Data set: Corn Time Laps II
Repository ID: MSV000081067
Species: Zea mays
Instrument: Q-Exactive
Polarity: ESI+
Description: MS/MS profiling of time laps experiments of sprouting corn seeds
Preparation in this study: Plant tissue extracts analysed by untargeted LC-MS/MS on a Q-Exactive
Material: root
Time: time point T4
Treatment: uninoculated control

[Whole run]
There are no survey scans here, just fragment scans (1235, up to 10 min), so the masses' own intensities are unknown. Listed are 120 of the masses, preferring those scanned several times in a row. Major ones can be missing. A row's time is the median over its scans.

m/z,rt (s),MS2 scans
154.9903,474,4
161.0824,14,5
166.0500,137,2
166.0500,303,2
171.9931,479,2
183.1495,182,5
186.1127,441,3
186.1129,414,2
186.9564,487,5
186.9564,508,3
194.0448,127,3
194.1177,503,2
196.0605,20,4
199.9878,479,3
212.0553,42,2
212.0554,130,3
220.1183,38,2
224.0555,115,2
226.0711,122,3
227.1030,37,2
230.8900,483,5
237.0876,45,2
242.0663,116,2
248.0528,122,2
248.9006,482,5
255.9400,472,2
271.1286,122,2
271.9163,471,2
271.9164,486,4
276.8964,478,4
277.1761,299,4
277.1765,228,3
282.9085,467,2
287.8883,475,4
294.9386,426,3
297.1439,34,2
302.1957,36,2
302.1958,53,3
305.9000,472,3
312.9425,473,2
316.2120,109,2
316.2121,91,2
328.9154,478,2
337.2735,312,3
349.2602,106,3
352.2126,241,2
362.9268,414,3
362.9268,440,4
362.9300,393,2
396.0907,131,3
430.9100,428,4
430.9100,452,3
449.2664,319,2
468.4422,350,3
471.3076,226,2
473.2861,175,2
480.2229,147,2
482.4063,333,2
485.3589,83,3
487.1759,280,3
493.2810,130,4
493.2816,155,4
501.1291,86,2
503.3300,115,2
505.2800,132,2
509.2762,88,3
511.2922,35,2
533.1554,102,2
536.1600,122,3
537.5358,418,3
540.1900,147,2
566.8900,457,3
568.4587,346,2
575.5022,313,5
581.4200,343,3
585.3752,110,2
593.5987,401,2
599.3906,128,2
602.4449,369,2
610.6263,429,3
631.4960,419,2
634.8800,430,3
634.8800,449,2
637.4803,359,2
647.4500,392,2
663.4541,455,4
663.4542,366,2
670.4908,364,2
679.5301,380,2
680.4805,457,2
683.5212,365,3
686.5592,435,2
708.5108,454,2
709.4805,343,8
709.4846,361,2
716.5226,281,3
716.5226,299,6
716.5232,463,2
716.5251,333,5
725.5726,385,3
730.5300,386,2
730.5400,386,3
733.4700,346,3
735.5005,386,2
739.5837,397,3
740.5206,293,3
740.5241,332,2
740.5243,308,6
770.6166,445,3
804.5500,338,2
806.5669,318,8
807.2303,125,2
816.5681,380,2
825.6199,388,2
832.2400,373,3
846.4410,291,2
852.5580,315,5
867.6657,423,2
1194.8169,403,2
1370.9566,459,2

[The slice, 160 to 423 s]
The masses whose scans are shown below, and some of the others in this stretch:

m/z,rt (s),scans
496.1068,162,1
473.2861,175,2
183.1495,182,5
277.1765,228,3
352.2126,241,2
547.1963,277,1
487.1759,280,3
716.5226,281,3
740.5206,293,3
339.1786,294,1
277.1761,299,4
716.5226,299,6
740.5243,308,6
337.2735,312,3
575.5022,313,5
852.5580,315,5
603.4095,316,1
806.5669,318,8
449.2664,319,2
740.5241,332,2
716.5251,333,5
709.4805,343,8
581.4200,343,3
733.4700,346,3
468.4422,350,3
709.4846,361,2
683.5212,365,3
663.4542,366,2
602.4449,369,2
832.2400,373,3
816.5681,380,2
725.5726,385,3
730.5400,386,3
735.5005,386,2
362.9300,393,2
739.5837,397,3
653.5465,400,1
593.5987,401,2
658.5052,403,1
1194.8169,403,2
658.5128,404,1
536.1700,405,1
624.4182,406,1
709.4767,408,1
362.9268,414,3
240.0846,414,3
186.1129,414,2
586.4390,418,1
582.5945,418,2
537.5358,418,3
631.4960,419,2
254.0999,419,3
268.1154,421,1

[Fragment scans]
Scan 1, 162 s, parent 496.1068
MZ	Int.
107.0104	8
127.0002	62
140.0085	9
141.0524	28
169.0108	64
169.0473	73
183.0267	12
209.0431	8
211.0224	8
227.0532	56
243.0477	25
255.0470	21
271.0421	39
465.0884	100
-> Ion C19H23NNaO13+, likely [M+Na]+ of C19H23NO13; structure open. This ion alone may not settle the call. Estimated probability 0.86.
Fragment ions: 107.0104 C4H4NaO2+; 127.0002 C3H4NaO4+; 141.0524 C5H10NaO3+; 169.0108 C5H6NaO5+; 169.0473 C6H10NaO4+; 183.0267 C6H8NaO5+; 227.0532 C8H12NaO6+; 243.0477 C8H12NaO7+; 255.0470 C9H12NaO7+; 271.0421 C9H12NaO8+; 465.0884 C18H20NNaO12+•

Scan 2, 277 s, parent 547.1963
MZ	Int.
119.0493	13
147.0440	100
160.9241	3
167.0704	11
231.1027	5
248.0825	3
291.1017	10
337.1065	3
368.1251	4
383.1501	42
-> Ion C31H31O9+, likely [M+H]+ of C31H30O9; structure open. Estimated probability 0.72.
Fragment ions: 119.0493 C8H7O+; 147.0440 C9H7O2+; 167.0704 C9H11O3+; 231.1027 C14H15O3+; 291.1017 C19H15O3+; 383.1501 C22H23O6+

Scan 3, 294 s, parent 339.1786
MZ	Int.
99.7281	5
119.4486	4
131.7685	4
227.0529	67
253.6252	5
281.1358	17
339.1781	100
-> Ion C16H28NaO6+, likely [M+Na]+ of C16H28O6; structure open. Estimated probability 0.98.
Fragment ions: 227.0529 C8H12NaO6+; 281.1358 C13H22NaO5+; 339.1781 precursor

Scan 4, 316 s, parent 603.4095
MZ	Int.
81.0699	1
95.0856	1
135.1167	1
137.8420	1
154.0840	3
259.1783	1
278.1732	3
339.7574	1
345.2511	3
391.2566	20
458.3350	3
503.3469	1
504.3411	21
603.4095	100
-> Ion formula probably C30H60NaO10+. This ion alone may not settle the call. Estimated probability 0.71.
Fragment ions: 81.0699 C6H9+; 95.0856 C7H11+; 603.4095 precursor

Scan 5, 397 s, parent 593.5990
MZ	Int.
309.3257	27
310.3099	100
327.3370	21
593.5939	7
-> [M+H]+ of C38H76N2O2; probably CCCCCCCCCCCCCCCCCC(=O)NCCNC(=O)CCCCCCCCCCCCCCCCC or a near isomer. Estimated probability 0.75. Likely class: Fatty Acyls.
Fragment ions: 309.3257 C20H41N2+; 310.3099 C20H40NO+; 327.3370 C20H43N2O+; 593.5939 precursor

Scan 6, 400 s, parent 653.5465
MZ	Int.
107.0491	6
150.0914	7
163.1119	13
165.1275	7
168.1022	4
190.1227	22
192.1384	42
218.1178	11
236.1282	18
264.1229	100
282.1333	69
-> Ranked ion formulas (unconfirmed): C38H73N2O6+, score 0.16. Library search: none.

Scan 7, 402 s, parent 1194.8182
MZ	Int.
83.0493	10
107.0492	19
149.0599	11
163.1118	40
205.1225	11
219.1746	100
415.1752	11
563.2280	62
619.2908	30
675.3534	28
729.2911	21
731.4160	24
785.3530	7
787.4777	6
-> [M+NH4]+ of C73H108O12, probably Antioxidant 1010, CC(C)(C)c1cc(CCC(=O)OCC(COC(=O)CCc2cc(C(C)(C)C)c(O)c(C(C)(C)C)c2)(COC(=O)CCc2cc(C(C)(C)C)c(O)c(C(C)(C)C)c2)COC(=O)CCc2cc(C(C)(C)C)c(O)c(C(C)(C)C)c2)cc(C(C)(C)C)c1O. Estimated probability 0.85.
Structure candidates for C73H108O12 [M+NH4]+, most likely first: Antioxidant 1010, CC(C)(C)c1cc(CCC(=O)OCC(COC(=O)CCc2cc(C(C)(C)C)c(O)c(C(C)(C)C)c2)(COC(=O)CCc2cc(C(C)(C)C)c(O)c(C(C)(C)C)c2)COC(=O)CCc2cc(C(C)(C)C)c(O)c(C(C)(C)C)c2)cc(C(C)(C)C)c1O 0.85; not listed 0.15
Fragment ions: 83.0493 C5H7O+; 107.0492 C7H7O+ hydroxybenzyl; 149.0599 C9H9O2+; 163.1118 C11H15O+; 205.1225 C13H17O2+; 219.1746 C15H23O+ from *Cc1cc(C(C)(C)C)c(O)c(C(C)(C)C)c1; 415.1752 C23H27O7+; 675.3534 C40H51O9+; 729.2911 C41H45O12+; 731.4160 C44H59O9+; 785.3530 C45H53O12+; 787.4777 C48H67O9+

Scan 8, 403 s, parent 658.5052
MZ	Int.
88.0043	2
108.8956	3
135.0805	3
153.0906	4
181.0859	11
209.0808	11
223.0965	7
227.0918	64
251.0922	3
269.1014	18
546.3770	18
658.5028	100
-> Ranked ion formulas (unconfirmed): C40H68NO6+, score 0.56. Under C40H68NO6+: assigned ions: 546.3770 C32H52NO6+, 269.1014 C13H17O6+, 251.0922 C13H15O5+, 227.0918 C11H15O5+, 223.0965 C12H15O4+, 209.0808 C11H13O4+, 181.0859 C10H13O3+, 153.0906 C9H13O2+, 135.0805 C9H11O+. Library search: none.

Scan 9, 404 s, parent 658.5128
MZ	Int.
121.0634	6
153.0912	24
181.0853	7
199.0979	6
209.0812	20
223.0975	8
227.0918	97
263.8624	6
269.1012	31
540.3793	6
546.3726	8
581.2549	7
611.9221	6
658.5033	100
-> Ion formula probably C41H69O6+. What was isolated is the M+1 isotope of that ion. Estimated probability 0.58.

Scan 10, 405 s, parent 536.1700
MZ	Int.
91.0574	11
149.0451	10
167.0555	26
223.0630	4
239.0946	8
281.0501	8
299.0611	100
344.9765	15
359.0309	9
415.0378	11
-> Likely siloxane background ion. Estimated probability 0.95.

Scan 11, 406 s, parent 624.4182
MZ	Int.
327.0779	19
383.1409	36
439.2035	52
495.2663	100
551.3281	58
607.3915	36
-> Ion formula probably C38H59NO4P+. Estimated probability 0.64.
Structure candidates for C38H55O4P [M+NH4]+, most likely first: CC(C)(C)c1ccc(OP(=O)(Oc2ccc(C(C)(C)C)cc2C(C)(C)C)Oc2ccc(C(C)(C)C)cc2C(C)(C)C)cc1 (in silico) 0.15; not listed 0.85
Fragment ions: 327.0779 C18H16O4P+; 383.1409 C22H24O4P+; 439.2035 C26H32O4P+; 495.2663 C30H40O4P+; 551.3281 C34H48O4P+; 607.3915 C38H56O4P+

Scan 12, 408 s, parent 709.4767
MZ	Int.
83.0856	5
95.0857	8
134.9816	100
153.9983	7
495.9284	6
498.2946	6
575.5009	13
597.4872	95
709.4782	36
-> [M+Na]+ of C38H71O8P; probably CCCCCC=CCC=CCCCCCCCC(=O)OC(COC(=O)CCCCCCCCCCCCCCC)COP(=O)(O)OC or a near isomer. This scan alone may not settle the call. Estimated probability 0.72.
Structure candidates for C38H71O8P [M+Na]+, most likely first: CCCCCC=CCC=CCCCCCCCC(=O)OC(COC(=O)CCCCCCCCCCCCCCC)COP(=O)(O)OC 0.20; CCCC=CCC=CCCCCCCCC(=O)OC(COC(=O)CCCCCCCCCCCCCCCCC)COP(=O)(O)OC 0.09; CCCCCCC=CCC=CCCCCCCCC(=O)OC(COC(=O)CCCCCCCCCCCCCC)COP(=O)(O)OC 0.05; CCCCCC=CCC=CCCCCCCCCCC(=O)OC(COC(=O)CCCCCCCCCCCCC)COP(=O)(O)OC 0.05; CCCCCCC=CCC=CCCCCCCCCCC(=O)OC(COC(=O)CCCCCCCCCCCC)COP(=O)(O)OC 0.04; not listed 0.57
Fragment ions: 83.0856 C6H11+; 95.0857 C7H11+; 134.9816 CH5NaO4P+; 709.4782 precursor

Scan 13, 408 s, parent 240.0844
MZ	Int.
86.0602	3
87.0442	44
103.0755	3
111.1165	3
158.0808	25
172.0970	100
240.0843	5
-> Ion C9H15NNaO5+, likely [M+Na]+ of C9H15NO5; structure open. Estimated probability 0.89. Likely class: Carboxylic acids and derivatives. This ion alone may not settle the call.
Fragment ions: 87.0442 C4H7O2+; 158.0808 C7H12NO3+; 172.0970 C8H14NO3+; 240.0843 precursor

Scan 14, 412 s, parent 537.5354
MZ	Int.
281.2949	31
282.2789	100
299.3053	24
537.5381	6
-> [M+H]+ of C34H68N2O2; probably N-[2-(hexadecanoylamino)ethyl]hexadecanamide, CCCCCCCCCCCCCCCC(=O)NCCNC(=O)CCCCCCCCCCCCCCC or a near isomer. Estimated probability 0.73. Likely class: Fatty Acyls.
Fragment ions: 281.2949 C18H37N2+; 282.2789 C18H36NO+; 299.3053 C18H39N2O+; 537.5381 precursor

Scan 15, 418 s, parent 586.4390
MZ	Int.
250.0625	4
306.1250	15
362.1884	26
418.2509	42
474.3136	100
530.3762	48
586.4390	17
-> Ion C36H61NO3P+, likely [M+H]+ of C36H60NO3P; structure open. Estimated probability 0.82. Likely class: Benzene and substituted derivatives.
Structure candidates for C36H60NO3P [M+H]+, most likely first: CCCCN(CCCC)P(=O)(Oc1ccc(C(C)(C)C)cc1C(C)(C)C)Oc1ccc(C(C)(C)C)cc1C(C)(C)C (in silico) 0.11; CC(C)(C)c1cc(C(C)(C)C)c(OP(N)(=O)Oc2c(C(C)(C)C)cc(C(C)(C)C)cc2C(C)(C)C)c(C(C)(C)C)c1 (in silico) 0.03; not listed 0.86
Fragment ions: 306.1250 C16H21NO3P+; 362.1884 C20H29NO3P+; 418.2509 C24H37NO3P+; 474.3136 C28H45NO3P+; 530.3762 C32H53NO3P+; 586.4390 precursor

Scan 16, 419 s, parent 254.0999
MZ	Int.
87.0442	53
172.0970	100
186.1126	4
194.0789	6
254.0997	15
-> [M+Na]+ of C10H17NO5; best candidate, uncertain: 2-[acetyl(2-acetyloxyethyl)amino]ethyl acetate, CC(=O)OCCN(CCOC(C)=O)C(C)=O. Estimated probability 0.65. Likely class: Carboxylic acids and derivatives.
Structure candidates for C10H17NO5 [M+Na]+, most likely first: 2-[acetyl(2-acetyloxyethyl)amino]ethyl acetate, CC(=O)OCCN(CCOC(C)=O)C(C)=O 0.65; not listed 0.35
Fragment ions: 87.0442 C4H7O2+; 172.0970 C8H14NO3+; 194.0789 C8H13NNaO3+; 254.0997 precursor

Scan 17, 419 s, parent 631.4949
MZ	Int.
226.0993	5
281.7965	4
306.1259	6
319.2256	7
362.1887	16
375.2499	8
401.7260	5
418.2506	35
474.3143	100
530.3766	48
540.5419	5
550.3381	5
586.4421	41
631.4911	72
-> Ion formula probably C37H68NaO6+. This scan alone may not settle the call. Much of the strong signal is not assigned to this ion.

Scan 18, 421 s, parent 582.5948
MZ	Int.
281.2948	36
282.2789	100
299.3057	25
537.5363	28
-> Tentatively N-[2-(hexadecanoylamino)ethyl]octadecanamide, CCCCCCCCCCCCCCCCCC(=O)NCCNC(=O)CCCCCCCCCCCCCCC or a related isomer (C36H72N2O2, [M+NH4]+). Estimated probability 0.65.
Fragment ions: 281.2948 C18H37N2+; 282.2789 C18H36NO+; 299.3057 C18H39N2O+; 537.5363 C34H69N2O2+

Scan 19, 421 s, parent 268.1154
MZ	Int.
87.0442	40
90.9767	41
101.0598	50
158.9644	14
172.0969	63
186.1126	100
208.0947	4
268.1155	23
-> Ion C11H19NNaO5+, likely [M+Na]+ of C11H19NO5; structure open. Estimated probability 0.81. Likely class: Carboxylic acids and derivatives. This ion alone may not settle the call.
Fragment ions: 87.0442 C4H7O2+; 101.0598 C5H9O2+; 172.0969 C8H14NO3+; 186.1126 C9H16NO3+; 208.0947 C9H15NNaO3+; 268.1155 precursor

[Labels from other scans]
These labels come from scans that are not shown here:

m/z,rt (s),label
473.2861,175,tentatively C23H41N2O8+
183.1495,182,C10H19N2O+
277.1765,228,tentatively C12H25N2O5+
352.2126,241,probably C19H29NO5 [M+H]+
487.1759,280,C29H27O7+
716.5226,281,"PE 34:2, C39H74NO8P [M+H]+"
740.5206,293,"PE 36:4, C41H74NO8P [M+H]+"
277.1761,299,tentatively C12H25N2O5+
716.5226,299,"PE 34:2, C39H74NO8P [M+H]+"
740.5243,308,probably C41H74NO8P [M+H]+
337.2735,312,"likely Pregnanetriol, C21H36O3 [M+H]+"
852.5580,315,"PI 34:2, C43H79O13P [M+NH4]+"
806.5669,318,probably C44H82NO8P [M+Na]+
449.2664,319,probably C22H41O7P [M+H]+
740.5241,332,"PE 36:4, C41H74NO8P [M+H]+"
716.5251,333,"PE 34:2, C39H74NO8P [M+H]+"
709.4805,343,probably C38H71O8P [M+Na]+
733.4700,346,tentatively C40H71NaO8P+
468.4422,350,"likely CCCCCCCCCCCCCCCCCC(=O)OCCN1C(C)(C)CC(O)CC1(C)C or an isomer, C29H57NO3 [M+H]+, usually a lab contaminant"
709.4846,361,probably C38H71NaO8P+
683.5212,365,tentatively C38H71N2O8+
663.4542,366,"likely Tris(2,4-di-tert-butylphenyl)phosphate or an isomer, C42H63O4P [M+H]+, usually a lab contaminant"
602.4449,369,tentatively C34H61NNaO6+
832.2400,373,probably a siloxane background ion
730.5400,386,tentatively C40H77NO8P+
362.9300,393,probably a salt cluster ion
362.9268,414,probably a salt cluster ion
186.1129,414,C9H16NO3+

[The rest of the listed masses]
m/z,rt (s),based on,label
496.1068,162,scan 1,probably C19H23NO13 [M+Na]+
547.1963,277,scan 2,probably C31H30O9 [M+H]+
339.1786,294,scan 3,probably C16H28O6 [M+Na]+
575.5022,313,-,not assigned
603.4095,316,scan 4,tentatively C30H60NaO10+
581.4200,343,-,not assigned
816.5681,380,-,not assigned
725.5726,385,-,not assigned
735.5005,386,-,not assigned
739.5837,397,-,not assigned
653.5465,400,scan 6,not assigned
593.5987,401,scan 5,"likely CCCCCCCCCCCCCCCCCC(=O)NCCNC(=O)CCCCCCCCCCCCCCCCC or an isomer, C38H76N2O2 [M+H]+, usually a lab contaminant"
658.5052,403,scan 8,not assigned
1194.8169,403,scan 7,"likely Antioxidant 1010, C73H108O12 [M+NH4]+, usually a lab contaminant"
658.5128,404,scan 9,perhaps an isotope peak of C41H69O6+
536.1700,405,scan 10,probably a siloxane background ion
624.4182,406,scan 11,tentatively C38H59NO4P+
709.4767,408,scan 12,"likely CCCCCC=CCC=CCCCCCCCC(=O)OC(COC(=O)CCCCCCCCCCCCCCC)COP(=O)(O)OC or an isomer, C38H71O8P [M+Na]+"
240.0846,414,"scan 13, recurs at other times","probably C9H15NO5 [M+Na]+ (perhaps background, or a peak's tail)"
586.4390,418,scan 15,probably C36H60NO3P [M+H]+
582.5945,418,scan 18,"tentatively N-[2-(hexadecanoylamino)ethyl]octadecanamide or an isomer, C36H72N2O2 [M+NH4]+, usually a lab contaminant"
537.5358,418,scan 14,"likely N-[2-(hexadecanoylamino)ethyl]hexadecanamide or an isomer, C34H68N2O2 [M+H]+, usually a lab contaminant"
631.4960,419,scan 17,tentatively C37H68NaO6+ (the spectrum may be mixed)
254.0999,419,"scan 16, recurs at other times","tentatively 2-[acetyl(2-acetyloxyethyl)amino]ethyl acetate, C10H17NO5 [M+Na]+, usually a lab contaminant (perhaps background, or a peak's tail)"
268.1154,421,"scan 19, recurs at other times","probably C11H19NO5 [M+Na]+ (perhaps background, or a peak's tail)"